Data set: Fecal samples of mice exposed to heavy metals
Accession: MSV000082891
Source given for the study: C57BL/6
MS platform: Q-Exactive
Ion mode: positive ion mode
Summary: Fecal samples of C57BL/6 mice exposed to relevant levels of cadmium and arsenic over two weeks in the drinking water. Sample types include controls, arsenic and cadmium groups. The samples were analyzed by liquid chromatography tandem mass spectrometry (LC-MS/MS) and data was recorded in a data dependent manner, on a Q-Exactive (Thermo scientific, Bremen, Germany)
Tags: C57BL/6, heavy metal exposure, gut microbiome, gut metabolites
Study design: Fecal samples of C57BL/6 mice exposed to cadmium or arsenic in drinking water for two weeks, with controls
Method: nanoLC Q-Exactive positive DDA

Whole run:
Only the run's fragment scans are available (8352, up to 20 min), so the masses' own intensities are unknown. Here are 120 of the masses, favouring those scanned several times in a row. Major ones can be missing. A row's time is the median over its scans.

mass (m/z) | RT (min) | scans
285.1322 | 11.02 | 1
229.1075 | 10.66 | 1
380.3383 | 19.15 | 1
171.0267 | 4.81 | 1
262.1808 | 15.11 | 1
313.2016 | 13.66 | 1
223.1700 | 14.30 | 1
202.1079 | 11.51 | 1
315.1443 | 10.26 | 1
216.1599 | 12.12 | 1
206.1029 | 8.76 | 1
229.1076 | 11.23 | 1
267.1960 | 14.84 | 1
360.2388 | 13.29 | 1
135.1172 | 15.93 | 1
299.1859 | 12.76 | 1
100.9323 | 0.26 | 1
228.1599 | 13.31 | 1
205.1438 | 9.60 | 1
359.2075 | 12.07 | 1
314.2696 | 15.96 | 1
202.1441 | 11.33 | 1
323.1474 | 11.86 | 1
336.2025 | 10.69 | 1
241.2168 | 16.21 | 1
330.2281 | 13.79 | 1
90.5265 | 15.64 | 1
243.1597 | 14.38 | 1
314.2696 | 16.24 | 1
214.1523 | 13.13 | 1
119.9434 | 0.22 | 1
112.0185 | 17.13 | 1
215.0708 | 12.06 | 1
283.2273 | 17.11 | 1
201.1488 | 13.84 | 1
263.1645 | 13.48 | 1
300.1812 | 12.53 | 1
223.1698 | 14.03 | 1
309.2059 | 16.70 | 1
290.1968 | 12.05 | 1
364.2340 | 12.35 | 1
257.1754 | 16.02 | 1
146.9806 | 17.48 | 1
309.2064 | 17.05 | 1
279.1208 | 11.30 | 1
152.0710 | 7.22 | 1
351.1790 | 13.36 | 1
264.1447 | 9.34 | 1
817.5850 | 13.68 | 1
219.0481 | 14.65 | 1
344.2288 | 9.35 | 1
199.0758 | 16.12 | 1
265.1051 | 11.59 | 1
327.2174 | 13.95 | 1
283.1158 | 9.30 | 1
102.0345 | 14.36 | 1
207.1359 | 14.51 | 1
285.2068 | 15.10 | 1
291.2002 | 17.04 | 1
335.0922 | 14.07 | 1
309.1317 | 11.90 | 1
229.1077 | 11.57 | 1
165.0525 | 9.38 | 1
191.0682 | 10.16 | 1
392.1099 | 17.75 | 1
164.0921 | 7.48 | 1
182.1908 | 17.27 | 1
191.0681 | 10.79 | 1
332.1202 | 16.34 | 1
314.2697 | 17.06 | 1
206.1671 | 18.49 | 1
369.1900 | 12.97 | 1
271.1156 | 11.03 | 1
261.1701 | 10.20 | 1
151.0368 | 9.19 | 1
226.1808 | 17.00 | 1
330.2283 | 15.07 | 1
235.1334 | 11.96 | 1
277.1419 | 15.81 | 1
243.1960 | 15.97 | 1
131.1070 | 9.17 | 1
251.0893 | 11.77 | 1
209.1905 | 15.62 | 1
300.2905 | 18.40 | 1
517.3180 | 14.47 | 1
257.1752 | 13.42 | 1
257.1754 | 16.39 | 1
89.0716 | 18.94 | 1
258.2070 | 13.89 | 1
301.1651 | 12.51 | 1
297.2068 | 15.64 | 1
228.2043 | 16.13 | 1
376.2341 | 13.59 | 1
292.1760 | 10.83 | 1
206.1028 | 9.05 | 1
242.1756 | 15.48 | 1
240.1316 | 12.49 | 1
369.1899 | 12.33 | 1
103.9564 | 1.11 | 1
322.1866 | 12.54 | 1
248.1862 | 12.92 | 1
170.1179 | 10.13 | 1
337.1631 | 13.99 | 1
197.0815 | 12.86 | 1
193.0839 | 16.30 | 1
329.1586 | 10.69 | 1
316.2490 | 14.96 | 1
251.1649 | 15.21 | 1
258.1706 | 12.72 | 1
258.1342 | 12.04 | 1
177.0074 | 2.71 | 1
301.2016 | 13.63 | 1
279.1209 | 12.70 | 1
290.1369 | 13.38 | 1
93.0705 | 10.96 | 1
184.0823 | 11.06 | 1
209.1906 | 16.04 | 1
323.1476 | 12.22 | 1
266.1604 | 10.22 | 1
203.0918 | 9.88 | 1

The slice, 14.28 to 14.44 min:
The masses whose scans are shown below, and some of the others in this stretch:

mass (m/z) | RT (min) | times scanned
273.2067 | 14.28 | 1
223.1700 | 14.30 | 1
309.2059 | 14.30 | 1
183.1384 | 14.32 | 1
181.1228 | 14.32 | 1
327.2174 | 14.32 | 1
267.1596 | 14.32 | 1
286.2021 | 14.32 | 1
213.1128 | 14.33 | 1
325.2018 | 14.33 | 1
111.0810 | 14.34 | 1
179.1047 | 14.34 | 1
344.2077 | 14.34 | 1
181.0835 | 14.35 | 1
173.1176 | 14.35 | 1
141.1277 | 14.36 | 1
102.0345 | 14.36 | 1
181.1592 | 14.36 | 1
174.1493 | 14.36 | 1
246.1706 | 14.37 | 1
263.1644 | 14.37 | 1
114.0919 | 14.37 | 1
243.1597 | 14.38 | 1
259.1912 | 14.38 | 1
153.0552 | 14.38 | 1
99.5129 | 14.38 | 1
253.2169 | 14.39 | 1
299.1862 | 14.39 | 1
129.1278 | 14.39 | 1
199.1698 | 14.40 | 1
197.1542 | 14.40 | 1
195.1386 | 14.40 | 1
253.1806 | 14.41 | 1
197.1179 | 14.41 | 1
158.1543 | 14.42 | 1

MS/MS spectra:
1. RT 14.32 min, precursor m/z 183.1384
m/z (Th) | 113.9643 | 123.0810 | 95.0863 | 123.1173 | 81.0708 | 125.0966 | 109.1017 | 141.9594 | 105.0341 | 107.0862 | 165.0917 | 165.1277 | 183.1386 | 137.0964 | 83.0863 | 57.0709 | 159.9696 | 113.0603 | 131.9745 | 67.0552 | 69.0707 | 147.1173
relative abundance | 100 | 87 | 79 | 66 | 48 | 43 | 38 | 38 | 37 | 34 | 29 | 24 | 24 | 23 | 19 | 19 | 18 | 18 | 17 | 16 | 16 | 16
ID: C11H19O2+; most likely C11H18O2 as [M+H]+. No structure assigned.
Peak formulas, by exact mass:
- 183.1386 precursor
- 165.1277 C11H17O+
- 147.1173 C11H15+
- 137.0964 C9H13O+
- 125.0966 C8H13O+
- 123.1173 C9H15+
- 113.0603 C6H9O2+
- 109.1017 C8H13+
- 107.0862 C8H11+
- 95.0863 C7H11+
- 83.0863 C6H11+
- 81.0708 C6H9+
- 69.0707 C5H9+
- 67.0552 C5H7+
- 57.0709 C4H9+

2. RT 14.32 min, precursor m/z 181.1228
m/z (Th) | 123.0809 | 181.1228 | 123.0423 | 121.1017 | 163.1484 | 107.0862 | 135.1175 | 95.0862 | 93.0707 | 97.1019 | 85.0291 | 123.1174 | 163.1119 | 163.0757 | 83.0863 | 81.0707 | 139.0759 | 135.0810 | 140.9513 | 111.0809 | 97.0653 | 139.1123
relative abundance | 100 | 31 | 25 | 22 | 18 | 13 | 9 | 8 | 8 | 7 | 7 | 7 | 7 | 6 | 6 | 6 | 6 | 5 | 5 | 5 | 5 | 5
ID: Ion formula C11H17O2+; adduct and structure open.
Peak formulas, by exact mass:
- 181.1228 precursor
- 163.1119 C11H15O+
- 139.1123 C9H15O+
- 139.0759 C8H11O2+
- 135.1175 C10H15+
- 135.0810 C9H11O+
- 123.1174 C9H15+
- 121.1017 C9H13+
- 111.0809 C7H11O+
- 107.0862 C8H11+
- 97.1019 C7H13+
- 97.0653 C6H9O+
- 95.0862 C7H11+
- 93.0707 C7H9+
- 85.0291 C4H5O2+
- 83.0863 C6H11+
- 81.0707 C6H9+

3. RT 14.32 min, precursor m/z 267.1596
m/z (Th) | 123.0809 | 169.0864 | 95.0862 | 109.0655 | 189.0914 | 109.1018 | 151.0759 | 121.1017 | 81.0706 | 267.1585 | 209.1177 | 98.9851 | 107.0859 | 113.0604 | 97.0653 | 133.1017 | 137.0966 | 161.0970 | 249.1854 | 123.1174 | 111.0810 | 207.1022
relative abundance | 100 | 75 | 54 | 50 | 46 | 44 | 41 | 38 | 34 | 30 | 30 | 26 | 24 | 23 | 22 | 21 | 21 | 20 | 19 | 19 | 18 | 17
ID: Ion formula C15H23O4+; adduct and structure open.
Peak formulas, by exact mass:
- 267.1585 precursor
- 209.1177 C12H17O3+
- 207.1022 C12H15O3+
- 189.0914 C12H13O2+
- 169.0864 C9H13O3+
- 161.0970 C11H13O+
- 151.0759 C9H11O2+
- 137.0966 C9H13O+
- 133.1017 C10H13+
- 123.1174 C9H15+
- 121.1017 C9H13+
- 113.0604 C6H9O2+
- 111.0810 C7H11O+
- 109.1018 C8H13+
- 109.0655 C7H9O+
- 107.0859 C8H11+
- 97.0653 C6H9O+
- 95.0862 C7H11+
- 81.0706 C6H9+

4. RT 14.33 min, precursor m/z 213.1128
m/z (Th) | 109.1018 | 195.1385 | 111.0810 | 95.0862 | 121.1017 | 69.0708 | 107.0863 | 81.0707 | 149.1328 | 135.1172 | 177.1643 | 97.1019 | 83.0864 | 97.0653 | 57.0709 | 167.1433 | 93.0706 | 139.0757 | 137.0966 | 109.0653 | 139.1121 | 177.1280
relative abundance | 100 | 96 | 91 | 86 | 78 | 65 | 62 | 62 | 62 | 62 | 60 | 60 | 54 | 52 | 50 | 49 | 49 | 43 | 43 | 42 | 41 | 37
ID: Ion formula C11H17O4+; adduct and structure open.
Peak formulas, by exact mass:
- 139.1121 C9H15O+
- 139.0757 C8H11O2+
- 137.0966 C9H13O+
- 135.1172 C10H15+
- 121.1017 C9H13+
- 111.0810 C7H11O+
- 109.1018 C8H13+
- 109.0653 C7H9O+
- 107.0863 C8H11+
- 97.1019 C7H13+
- 97.0653 C6H9O+
- 95.0862 C7H11+
- 93.0706 C7H9+
- 83.0864 C6H11+
- 81.0707 C6H9+
- 69.0708 C5H9+
- 57.0709 C4H9+

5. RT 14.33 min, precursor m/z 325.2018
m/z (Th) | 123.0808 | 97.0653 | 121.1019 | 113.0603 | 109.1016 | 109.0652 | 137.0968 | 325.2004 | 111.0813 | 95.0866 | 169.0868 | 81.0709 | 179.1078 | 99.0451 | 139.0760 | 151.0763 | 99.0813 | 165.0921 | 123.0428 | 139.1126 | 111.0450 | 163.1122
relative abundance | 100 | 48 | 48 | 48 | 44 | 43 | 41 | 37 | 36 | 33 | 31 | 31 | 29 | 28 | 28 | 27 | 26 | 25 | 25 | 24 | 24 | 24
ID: Best ion formula, uncertain: C18H29O5+.
Peak formulas, by exact mass:
- 325.2004 precursor
- 179.1078 C11H15O2+
- 169.0868 C9H13O3+
- 165.0921 C10H13O2+
- 163.1122 C11H15O+
- 151.0763 C9H11O2+
- 139.1126 C9H15O+
- 139.0760 C8H11O2+
- 137.0968 C9H13O+
- 121.1019 C9H13+
- 113.0603 C6H9O2+
- 111.0813 C7H11O+
- 111.0450 C6H7O2+
- 109.1016 C8H13+
- 109.0652 C7H9O+
- 99.0813 C6H11O+
- 99.0451 C5H7O2+
- 97.0653 C6H9O+
- 95.0866 C7H11+
- 81.0709 C6H9+

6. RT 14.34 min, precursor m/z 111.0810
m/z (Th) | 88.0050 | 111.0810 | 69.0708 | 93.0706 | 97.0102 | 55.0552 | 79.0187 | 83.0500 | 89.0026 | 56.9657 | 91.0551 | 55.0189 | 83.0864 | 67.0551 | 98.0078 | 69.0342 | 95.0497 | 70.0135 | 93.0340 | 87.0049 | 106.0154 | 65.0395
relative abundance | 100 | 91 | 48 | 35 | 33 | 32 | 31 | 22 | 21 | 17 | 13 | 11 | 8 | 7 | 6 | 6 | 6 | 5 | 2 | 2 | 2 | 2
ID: Ion formula C7H11O+; adduct and structure open.

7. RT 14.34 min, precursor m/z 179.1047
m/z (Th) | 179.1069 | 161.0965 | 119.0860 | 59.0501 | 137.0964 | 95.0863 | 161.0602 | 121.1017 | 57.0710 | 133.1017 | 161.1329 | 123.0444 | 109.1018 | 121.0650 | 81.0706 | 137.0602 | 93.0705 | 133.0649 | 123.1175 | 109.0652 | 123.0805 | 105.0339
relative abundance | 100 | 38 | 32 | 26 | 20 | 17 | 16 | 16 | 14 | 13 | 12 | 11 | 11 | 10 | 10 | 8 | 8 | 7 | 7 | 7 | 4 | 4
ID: C11H15O2+; most likely C11H14O2 as [M+H]+. No structure assigned.
Peak formulas, by exact mass:
- 179.1069 precursor
- 161.0965 C11H13O+
- 137.0964 C9H13O+
- 137.0602 C8H9O2+
- 133.1017 C10H13+
- 133.0649 C9H9O+
- 123.1175 C9H15+
- 123.0444 C7H7O2+
- 121.1017 C9H13+
- 121.0650 C8H9O+
- 119.0860 C9H11+
- 109.1018 C8H13+
- 109.0652 C7H9O+
- 105.0339 C7H5O+
- 95.0863 C7H11+
- 93.0705 C7H9+
- 81.0706 C6H9+
- 59.0501 C3H7O+
- 57.0710 C4H9+

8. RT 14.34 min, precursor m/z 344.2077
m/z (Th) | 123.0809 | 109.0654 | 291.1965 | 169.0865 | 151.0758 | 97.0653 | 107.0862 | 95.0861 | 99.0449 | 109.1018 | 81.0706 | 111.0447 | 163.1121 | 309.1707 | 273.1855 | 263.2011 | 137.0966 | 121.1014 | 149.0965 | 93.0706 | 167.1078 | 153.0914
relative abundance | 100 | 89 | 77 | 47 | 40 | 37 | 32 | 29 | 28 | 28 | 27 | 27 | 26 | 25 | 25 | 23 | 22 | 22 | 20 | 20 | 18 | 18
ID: C17H30NO6+; most likely C17H26O6 as [M+NH4]+. No structure assigned.
Peak formulas, by exact mass:
- 309.1707 C17H25O5+
- 169.0865 C9H13O3+
- 167.1078 C10H15O2+
- 163.1121 C11H15O+
- 153.0914 C9H13O2+
- 151.0758 C9H11O2+
- 149.0965 C10H13O+
- 137.0966 C9H13O+
- 121.1014 C9H13+
- 111.0447 C6H7O2+
- 109.1018 C8H13+
- 109.0654 C7H9O+
- 107.0862 C8H11+
- 99.0449 C5H7O2+
- 97.0653 C6H9O+
- 95.0861 C7H11+
- 93.0706 C7H9+
- 81.0706 C6H9+

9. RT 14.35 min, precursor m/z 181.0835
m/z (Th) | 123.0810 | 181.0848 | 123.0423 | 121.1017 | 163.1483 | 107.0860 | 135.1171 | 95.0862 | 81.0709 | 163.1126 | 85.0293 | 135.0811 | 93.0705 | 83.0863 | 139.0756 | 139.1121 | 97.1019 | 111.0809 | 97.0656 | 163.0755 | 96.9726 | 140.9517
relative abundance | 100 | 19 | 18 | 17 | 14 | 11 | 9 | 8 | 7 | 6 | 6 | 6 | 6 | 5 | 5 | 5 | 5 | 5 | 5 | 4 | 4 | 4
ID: Best ion formula, uncertain: C8H14NaO3+. The call may need more than this one scan.
Peak formulas, by exact mass:
- 181.0848 precursor
- 139.0756 C8H11O2+
- 123.0423 C5H8NaO2+
- 111.0809 C7H11O+
- 107.0860 C8H11+
- 97.1019 C7H13+
- 97.0656 C6H9O+
- 95.0862 C7H11+
- 93.0705 C7H9+
- 85.0293 C4H5O2+
- 83.0863 C6H11+
- 81.0709 C6H9+

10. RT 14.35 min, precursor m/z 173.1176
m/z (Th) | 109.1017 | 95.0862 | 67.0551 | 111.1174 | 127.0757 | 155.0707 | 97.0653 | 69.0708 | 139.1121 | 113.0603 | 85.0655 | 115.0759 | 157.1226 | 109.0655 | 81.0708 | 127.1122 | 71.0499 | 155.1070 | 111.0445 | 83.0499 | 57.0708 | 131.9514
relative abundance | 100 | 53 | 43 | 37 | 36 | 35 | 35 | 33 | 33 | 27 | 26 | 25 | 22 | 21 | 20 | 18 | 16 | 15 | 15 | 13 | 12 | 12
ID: Ion formula C9H17O3+; adduct and structure open.
Peak formulas, by exact mass:
- 155.1070 C9H15O2+
- 127.1122 C8H15O+
- 127.0757 C7H11O2+
- 115.0759 C6H11O2+
- 113.0603 C6H9O2+
- 111.1174 C8H15+
- 111.0445 C6H7O2+
- 109.1017 C8H13+
- 109.0655 C7H9O+
- 97.0653 C6H9O+
- 95.0862 C7H11+
- 85.0655 C5H9O+
- 83.0499 C5H7O+
- 81.0708 C6H9+
- 71.0499 C4H7O+
- 69.0708 C5H9+
- 67.0551 C5H7+
- 57.0708 C4H9+

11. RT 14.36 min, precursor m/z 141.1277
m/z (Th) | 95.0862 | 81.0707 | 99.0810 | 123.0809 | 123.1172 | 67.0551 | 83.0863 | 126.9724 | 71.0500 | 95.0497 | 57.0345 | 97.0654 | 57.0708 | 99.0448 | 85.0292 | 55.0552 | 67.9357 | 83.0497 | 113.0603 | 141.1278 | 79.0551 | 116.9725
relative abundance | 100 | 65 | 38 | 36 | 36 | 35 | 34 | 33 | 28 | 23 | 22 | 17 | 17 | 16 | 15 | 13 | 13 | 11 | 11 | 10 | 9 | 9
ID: Ion formula C9H17O+; adduct and structure open.
Peak formulas, by exact mass:
- 141.1278 precursor
- 123.1172 C9H15+
- 99.0810 C6H11O+
- 97.0654 C6H9O+
- 95.0862 C7H11+
- 83.0863 C6H11+
- 83.0497 C5H7O+
- 81.0707 C6H9+
- 79.0551 C6H7+
- 71.0500 C4H7O+
- 67.0551 C5H7+
- 57.0708 C4H9+
- 57.0345 C3H5O+
- 55.0552 C4H7+

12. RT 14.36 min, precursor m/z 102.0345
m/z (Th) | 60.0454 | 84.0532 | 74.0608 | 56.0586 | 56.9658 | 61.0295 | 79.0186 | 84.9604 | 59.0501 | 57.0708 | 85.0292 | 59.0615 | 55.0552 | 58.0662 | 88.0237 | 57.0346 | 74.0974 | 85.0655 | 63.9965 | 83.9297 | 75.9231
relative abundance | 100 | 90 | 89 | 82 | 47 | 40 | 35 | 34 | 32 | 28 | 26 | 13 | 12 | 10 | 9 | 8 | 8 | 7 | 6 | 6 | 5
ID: No confident formula. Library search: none.

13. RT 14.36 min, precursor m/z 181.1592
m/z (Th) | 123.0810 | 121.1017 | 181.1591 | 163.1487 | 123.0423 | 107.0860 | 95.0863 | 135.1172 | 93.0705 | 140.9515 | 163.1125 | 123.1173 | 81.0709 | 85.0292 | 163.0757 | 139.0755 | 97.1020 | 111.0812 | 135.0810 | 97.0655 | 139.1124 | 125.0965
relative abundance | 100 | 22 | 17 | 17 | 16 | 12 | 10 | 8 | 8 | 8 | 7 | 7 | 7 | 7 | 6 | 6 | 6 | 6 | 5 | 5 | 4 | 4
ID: Ion formula C12H21O+; adduct and structure open.
Peak formulas, by exact mass:
- 181.1591 precursor
- 163.1487 C12H19+
- 139.1124 C9H15O+
- 135.1172 C10H15+
- 125.0965 C8H13O+
- 123.1173 C9H15+
- 121.1017 C9H13+
- 111.0812 C7H11O+
- 107.0860 C8H11+
- 97.1020 C7H13+
- 97.0655 C6H9O+
- 95.0863 C7H11+
- 93.0705 C7H9+
- 81.0709 C6H9+

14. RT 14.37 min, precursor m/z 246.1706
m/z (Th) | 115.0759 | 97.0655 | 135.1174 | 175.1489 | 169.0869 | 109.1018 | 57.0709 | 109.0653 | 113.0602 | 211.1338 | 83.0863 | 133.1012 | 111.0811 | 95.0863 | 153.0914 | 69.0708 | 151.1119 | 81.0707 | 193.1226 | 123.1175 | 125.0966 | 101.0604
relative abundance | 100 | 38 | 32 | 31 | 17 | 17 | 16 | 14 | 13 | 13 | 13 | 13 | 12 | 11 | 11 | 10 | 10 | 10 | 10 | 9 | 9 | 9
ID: Ion formula C12H24NO4+; adduct and structure open.
Peak formulas, by exact mass:
- 211.1338 C12H19O3+
- 193.1226 C12H17O2+
- 169.0869 C9H13O3+
- 153.0914 C9H13O2+
- 151.1119 C10H15O+
- 135.1174 C10H15+
- 133.1012 C10H13+
- 125.0966 C8H13O+
- 123.1175 C9H15+
- 115.0759 C6H11O2+
- 113.0602 C6H9O2+
- 111.0811 C7H11O+
- 109.1018 C8H13+
- 109.0653 C7H9O+
- 101.0604 C5H9O2+
- 97.0655 C6H9O+
- 95.0863 C7H11+
- 83.0863 C6H11+
- 81.0707 C6H9+
- 69.0708 C5H9+
- 57.0709 C4H9+

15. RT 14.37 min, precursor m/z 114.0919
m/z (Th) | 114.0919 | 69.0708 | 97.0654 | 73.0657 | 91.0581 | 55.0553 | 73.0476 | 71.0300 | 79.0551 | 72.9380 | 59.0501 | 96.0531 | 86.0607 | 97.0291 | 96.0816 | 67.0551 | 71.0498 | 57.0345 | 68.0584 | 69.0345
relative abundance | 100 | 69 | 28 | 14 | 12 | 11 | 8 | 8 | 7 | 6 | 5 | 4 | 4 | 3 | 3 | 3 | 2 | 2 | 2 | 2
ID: Ion formula C6H12NO+; adduct and structure open.
Peak formulas, by exact mass:
- 114.0919 precursor
- 97.0654 C6H9O+
- 96.0816 C6H10N+
- 86.0607 C4H8NO+
- 79.0551 C6H7+
- 73.0657 C4H9O+
- 69.0708 C5H9+
- 67.0551 C5H7+
- 59.0501 C3H7O+
- 55.0553 C4H7+

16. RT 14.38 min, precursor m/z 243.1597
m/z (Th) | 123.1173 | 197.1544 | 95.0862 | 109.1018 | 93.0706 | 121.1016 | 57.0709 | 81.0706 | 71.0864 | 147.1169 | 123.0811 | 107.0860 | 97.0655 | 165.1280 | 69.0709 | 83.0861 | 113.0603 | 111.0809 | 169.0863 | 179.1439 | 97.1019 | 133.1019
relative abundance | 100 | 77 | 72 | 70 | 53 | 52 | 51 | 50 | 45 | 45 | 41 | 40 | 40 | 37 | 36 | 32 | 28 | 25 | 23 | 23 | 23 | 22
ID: C13H23O4+; most likely C13H22O4 as [M+H]+. No structure assigned.
Peak formulas, by exact mass:
- 197.1544 C12H21O2+
- 179.1439 C12H19O+
- 169.0863 C9H13O3+
- 165.1280 C11H17O+
- 147.1169 C11H15+
- 133.1019 C10H13+
- 123.1173 C9H15+
- 121.1016 C9H13+
- 113.0603 C6H9O2+
- 111.0809 C7H11O+
- 109.1018 C8H13+
- 107.0860 C8H11+
- 97.1019 C7H13+
- 97.0655 C6H9O+
- 95.0862 C7H11+
- 93.0706 C7H9+
- 83.0861 C6H11+
- 81.0706 C6H9+
- 71.0864 C5H11+
- 69.0709 C5H9+
- 57.0709 C4H9+

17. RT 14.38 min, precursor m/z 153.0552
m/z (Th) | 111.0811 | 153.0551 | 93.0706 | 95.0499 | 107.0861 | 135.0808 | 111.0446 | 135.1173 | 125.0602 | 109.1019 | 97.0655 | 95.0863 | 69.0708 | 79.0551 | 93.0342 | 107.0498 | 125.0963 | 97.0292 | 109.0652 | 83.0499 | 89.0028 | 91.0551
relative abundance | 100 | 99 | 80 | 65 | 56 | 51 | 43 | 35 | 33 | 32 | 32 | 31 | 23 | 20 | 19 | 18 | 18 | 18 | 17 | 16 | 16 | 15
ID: Ion formula C8H9O3+; adduct and structure open.
Peak formulas, by exact mass:
- 153.0551 precursor
- 125.0602 C7H9O2+
- 111.0446 C6H7O2+
- 109.0652 C7H9O+
- 107.0498 C7H7O+
- 97.0655 C6H9O+
- 97.0292 C5H5O2+
- 95.0499 C6H7O+
- 93.0342 C6H5O+
- 91.0551 C7H7+
- 83.0499 C5H7O+
- 79.0551 C6H7+
- 69.0708 C5H9+

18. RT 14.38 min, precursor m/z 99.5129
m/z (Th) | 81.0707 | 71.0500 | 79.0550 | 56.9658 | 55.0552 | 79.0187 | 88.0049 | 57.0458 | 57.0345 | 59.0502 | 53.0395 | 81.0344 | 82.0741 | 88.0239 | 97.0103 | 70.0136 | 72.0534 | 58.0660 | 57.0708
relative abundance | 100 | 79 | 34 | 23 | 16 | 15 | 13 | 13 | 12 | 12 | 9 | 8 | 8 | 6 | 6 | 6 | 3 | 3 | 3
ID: No confident formula. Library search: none.

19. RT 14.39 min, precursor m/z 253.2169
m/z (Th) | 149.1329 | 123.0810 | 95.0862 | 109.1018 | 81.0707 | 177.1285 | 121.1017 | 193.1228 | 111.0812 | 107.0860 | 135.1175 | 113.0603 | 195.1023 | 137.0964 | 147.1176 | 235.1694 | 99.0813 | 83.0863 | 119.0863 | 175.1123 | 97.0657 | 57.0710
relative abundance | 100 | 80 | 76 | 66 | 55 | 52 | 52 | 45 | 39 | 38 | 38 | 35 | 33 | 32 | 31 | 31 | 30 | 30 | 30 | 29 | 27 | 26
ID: Ion formula C16H29O2+; adduct and structure open.
Peak formulas, by exact mass:
- 149.1329 C11H17+
- 137.0964 C9H13O+
- 135.1175 C10H15+
- 121.1017 C9H13+
- 119.0863 C9H11+
- 113.0603 C6H9O2+
- 111.0812 C7H11O+
- 109.1018 C8H13+
- 107.0860 C8H11+
- 99.0813 C6H11O+
- 97.0657 C6H9O+
- 95.0862 C7H11+
- 83.0863 C6H11+
- 81.0707 C6H9+
- 57.0710 C4H9+

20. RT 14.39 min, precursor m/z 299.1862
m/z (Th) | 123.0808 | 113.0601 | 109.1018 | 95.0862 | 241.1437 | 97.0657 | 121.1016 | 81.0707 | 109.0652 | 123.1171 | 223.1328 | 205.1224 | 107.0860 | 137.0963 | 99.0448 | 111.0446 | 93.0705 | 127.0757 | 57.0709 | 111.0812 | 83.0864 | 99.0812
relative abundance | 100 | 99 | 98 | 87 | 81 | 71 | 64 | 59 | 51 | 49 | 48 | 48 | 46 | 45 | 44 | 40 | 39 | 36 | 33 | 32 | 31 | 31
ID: C16H27O5+; most likely C16H26O5 as [M+H]+. No structure assigned.
Ranked candidates for C16H26O5 [M+H]+:
- CC1CCC2(C)C(C)C(O)OC3OC4(C)CCC1C32OO4 (0.09)
- CC1CCC2C(C)C(O)OC3OC4(C)CCC1C32COO4 (0.03)
- CC1CCC2C(C)C(CO)OC3OC4(C)CCC1C32OO4 (0.03)
- none of these (0.85)
Peak formulas, by exact mass:
- 241.1437 C13H21O4+
- 137.0963 C9H13O+
- 127.0757 C7H11O2+
- 123.1171 C9H15+
- 121.1016 C9H13+
- 113.0601 C6H9O2+
- 111.0812 C7H11O+
- 111.0446 C6H7O2+
- 109.1018 C8H13+
- 109.0652 C7H9O+
- 107.0860 C8H11+
- 99.0812 C6H11O+
- 99.0448 C5H7O2+
- 97.0657 C6H9O+
- 95.0862 C7H11+
- 93.0705 C7H9+
- 83.0864 C6H11+
- 81.0707 C6H9+
- 57.0709 C4H9+

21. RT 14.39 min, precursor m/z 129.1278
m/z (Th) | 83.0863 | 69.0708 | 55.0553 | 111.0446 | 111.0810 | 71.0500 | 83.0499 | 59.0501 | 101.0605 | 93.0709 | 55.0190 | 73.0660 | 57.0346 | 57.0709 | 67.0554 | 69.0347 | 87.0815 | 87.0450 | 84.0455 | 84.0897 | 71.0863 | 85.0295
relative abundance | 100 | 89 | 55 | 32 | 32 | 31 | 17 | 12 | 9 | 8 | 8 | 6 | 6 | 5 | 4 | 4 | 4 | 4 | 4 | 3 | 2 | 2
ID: C8H17O+; most likely C8H16O as [M+H]+. No structure assigned.
Ranked candidates for C8H16O [M+H]+:
- 1-Octen-3-ol, C=CC(O)CCCCC (0.11)
- 3,4-dimethylhexanal, CCC(C)C(C)CC=O (0.03)
- none of these (0.86)
Peak formulas, by exact mass:
- 83.0863 C6H11+
- 73.0660 C4H9O+
- 71.0500 C4H7O+
- 69.0708 C5H9+
- 67.0554 C5H7+
- 59.0501 C3H7O+
- 57.0709 C4H9+
- 57.0346 C3H5O+
- 55.0553 C4H7+

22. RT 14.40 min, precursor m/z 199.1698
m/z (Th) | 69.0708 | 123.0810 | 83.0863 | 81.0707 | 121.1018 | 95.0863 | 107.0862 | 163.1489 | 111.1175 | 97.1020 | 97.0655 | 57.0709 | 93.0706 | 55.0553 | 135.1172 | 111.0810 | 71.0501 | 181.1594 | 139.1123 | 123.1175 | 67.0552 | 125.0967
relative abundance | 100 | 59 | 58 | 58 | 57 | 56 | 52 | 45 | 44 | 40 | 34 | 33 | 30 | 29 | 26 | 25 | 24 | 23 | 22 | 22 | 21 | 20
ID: C12H23O2+; most likely C12H22O2 as [M+H]+. No structure assigned.
Peak formulas, by exact mass:
- 181.1594 C12H21O+
- 163.1489 C12H19+
- 139.1123 C9H15O+
- 135.1172 C10H15+
- 125.0967 C8H13O+
- 123.1175 C9H15+
- 121.1018 C9H13+
- 111.1175 C8H15+
- 111.0810 C7H11O+
- 107.0862 C8H11+
- 97.1020 C7H13+
- 97.0655 C6H9O+
- 95.0863 C7H11+
- 93.0706 C7H9+
- 83.0863 C6H11+
- 81.0707 C6H9+
- 71.0501 C4H7O+
- 69.0708 C5H9+
- 67.0552 C5H7+
- 57.0709 C4H9+
- 55.0553 C4H7+

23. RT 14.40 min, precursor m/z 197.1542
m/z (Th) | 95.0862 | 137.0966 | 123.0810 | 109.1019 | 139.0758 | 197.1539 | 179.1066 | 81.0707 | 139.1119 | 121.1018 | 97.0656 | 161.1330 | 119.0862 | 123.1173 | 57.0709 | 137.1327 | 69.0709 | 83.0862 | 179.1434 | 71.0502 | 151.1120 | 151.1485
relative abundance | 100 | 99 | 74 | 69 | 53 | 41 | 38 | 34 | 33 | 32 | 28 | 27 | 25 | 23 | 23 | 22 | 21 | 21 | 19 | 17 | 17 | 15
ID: Ion formula C12H21O2+; adduct and structure open.
Peak formulas, by exact mass:
- 197.1539 precursor
- 179.1434 C12H19O+
- 161.1330 C12H17+
- 151.1485 C11H19+
- 151.1120 C10H15O+
- 139.1119 C9H15O+
- 139.0758 C8H11O2+
- 137.1327 C10H17+
- 137.0966 C9H13O+
- 123.1173 C9H15+
- 121.1018 C9H13+
- 119.0862 C9H11+
- 109.1019 C8H13+
- 97.0656 C6H9O+
- 95.0862 C7H11+
- 83.0862 C6H11+
- 81.0707 C6H9+
- 71.0502 C4H7O+
- 69.0709 C5H9+
- 57.0709 C4H9+

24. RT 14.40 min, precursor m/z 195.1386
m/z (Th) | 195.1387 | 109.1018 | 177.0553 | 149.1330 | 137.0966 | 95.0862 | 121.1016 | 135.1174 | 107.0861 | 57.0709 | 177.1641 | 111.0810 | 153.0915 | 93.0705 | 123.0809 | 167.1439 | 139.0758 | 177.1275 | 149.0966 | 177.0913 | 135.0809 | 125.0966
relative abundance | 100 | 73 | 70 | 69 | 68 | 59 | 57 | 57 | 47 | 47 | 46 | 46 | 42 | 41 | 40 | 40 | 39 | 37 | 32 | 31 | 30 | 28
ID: Ion formula C12H19O2+; adduct and structure open.
Peak formulas, by exact mass:
- 195.1387 precursor
- 177.1275 C12H17O+
- 167.1439 C11H19O+
- 153.0915 C9H13O2+
- 149.1330 C11H17+
- 149.0966 C10H13O+
- 139.0758 C8H11O2+
- 137.0966 C9H13O+
- 135.1174 C10H15+
- 135.0809 C9H11O+
- 125.0966 C8H13O+
- 121.1016 C9H13+
- 111.0810 C7H11O+
- 109.1018 C8H13+
- 107.0861 C8H11+
- 95.0862 C7H11+
- 93.0705 C7H9+
- 57.0709 C4H9+

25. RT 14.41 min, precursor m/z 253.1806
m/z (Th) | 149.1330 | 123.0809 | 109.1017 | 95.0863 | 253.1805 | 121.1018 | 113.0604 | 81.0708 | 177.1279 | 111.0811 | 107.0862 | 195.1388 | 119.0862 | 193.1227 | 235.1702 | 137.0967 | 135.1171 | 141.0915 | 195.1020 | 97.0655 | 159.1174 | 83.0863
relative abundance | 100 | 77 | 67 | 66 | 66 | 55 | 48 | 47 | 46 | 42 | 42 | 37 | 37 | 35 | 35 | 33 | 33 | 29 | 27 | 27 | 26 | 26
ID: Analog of b-Caryophyllene oxide (C=C1CCC2OC2(C)CCC2C1CC2(C)C); mass difference +31.9898, +O2. That gives C15H24O3 ([M+H]+). Treat the relationship as a lead only.
Peak formulas, by exact mass:
- 253.1805 precursor
- 235.1702 C15H23O2+
- 195.1388 C12H19O2+
- 193.1227 C12H17O2+
- 159.1174 C12H15+
- 149.1330 C11H17+
- 141.0915 C8H13O2+
- 137.0967 C9H13O+
- 135.1171 C10H15+
- 121.1018 C9H13+
- 119.0862 C9H11+
- 113.0604 C6H9O2+
- 111.0811 C7H11O+
- 109.1017 C8H13+
- 107.0862 C8H11+
- 97.0655 C6H9O+
- 95.0863 C7H11+
- 83.0863 C6H11+
- 81.0708 C6H9+

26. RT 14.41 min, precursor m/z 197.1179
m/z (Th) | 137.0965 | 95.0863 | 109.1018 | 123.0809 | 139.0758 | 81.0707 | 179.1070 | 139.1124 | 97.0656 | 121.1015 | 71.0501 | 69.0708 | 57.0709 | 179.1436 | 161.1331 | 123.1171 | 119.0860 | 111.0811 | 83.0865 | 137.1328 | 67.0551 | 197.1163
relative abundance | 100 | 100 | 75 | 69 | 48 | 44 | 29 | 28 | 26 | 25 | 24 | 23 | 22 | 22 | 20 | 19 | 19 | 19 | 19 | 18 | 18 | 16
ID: Ion formula C11H17O3+; adduct and structure open.
Peak formulas, by exact mass:
- 197.1163 precursor
- 179.1070 C11H15O2+
- 139.1124 C9H15O+
- 139.0758 C8H11O2+
- 137.0965 C9H13O+
- 123.1171 C9H15+
- 121.1015 C9H13+
- 119.0860 C9H11+
- 111.0811 C7H11O+
- 109.1018 C8H13+
- 97.0656 C6H9O+
- 95.0863 C7H11+
- 83.0865 C6H11+
- 81.0707 C6H9+
- 71.0501 C4H7O+
- 69.0708 C5H9+
- 67.0551 C5H7+
- 57.0709 C4H9+

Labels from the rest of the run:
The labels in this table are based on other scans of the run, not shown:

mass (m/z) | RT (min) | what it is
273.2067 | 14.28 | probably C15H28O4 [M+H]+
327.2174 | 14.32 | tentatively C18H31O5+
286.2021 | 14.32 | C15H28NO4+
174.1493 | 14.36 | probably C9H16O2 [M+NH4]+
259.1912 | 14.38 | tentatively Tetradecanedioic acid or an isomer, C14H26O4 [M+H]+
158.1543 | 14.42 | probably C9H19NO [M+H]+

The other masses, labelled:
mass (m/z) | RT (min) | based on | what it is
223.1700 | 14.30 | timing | probably [M+H-2H2O]+ of the molecule that gives 259.1912 (tentatively Tetradecanedioic acid or an isomer)
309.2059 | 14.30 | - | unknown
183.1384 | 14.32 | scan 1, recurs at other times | probably C11H18O2 [M+H]+ (perhaps background, or a peak's tail)
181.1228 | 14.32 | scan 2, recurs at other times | C11H17O2+ (perhaps background, or a peak's tail)
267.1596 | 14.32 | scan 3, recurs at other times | C15H23O4+ (perhaps background, or a peak's tail)
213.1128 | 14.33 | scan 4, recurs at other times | C11H17O4+ (perhaps background, or a peak's tail)
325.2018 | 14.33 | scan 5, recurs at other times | tentatively C18H29O5+ (perhaps background, or a peak's tail)
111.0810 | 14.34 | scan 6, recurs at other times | probably C7H11O+ (perhaps background, or a peak's tail)
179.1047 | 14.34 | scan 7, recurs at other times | probably C11H14O2 [M+H]+ (perhaps background, or a peak's tail)
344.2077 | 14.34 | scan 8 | probably C17H26O6 [M+NH4]+
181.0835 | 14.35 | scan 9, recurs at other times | tentatively C8H14NaO3+ (perhaps background, or a peak's tail)
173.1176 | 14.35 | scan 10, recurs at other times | C9H17O3+ (perhaps background, or a peak's tail)
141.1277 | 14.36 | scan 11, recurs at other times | C9H17O+ (perhaps background, or a peak's tail)
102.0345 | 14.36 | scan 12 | unknown
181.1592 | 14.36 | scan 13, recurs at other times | C12H21O+ (perhaps background, or a peak's tail)
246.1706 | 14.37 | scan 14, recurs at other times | C12H24NO4+ (perhaps background, or a peak's tail)
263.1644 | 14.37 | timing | probably [M+H-2H2O]+ of the molecule that gives 299.1862 (C16H26O5)
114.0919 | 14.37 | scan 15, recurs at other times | C6H12NO+ (perhaps background, or a peak's tail)
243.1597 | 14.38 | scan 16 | probably C13H22O4 [M+H]+
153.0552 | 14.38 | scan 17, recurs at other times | C8H9O3+ (perhaps background, or a peak's tail)
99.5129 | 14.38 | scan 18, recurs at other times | unknown (perhaps background, or a peak's tail)
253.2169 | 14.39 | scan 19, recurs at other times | C16H29O2+ (perhaps background, or a peak's tail)
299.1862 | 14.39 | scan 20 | probably C16H26O5 [M+H]+
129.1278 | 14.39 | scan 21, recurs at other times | probably C8H16O [M+H]+ (perhaps background, or a peak's tail)
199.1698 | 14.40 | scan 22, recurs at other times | probably C12H22O2 [M+H]+ (perhaps background, or a peak's tail)
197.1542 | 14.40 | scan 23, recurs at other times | C12H21O2+ (perhaps background, or a peak's tail)
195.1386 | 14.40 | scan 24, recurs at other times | C12H19O2+ (perhaps background, or a peak's tail)
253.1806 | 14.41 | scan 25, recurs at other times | probably C15H24O3 [M+H]+ (perhaps background, or a peak's tail)
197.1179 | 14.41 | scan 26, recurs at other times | C11H17O3+ (perhaps background, or a peak's tail)

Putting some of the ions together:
- At 14.38 min, 2 masses probably come from one molecule, tentatively Tetradecanedioic acid or an isomer (C14H26O4): 259.1912 [M+H]+ and 223.1700 [M+H-2H2O]+.
- At 14.39 min, 2 masses probably come from one molecule, C16H26O5: 299.1862 [M+H]+ and 263.1644 [M+H-2H2O]+.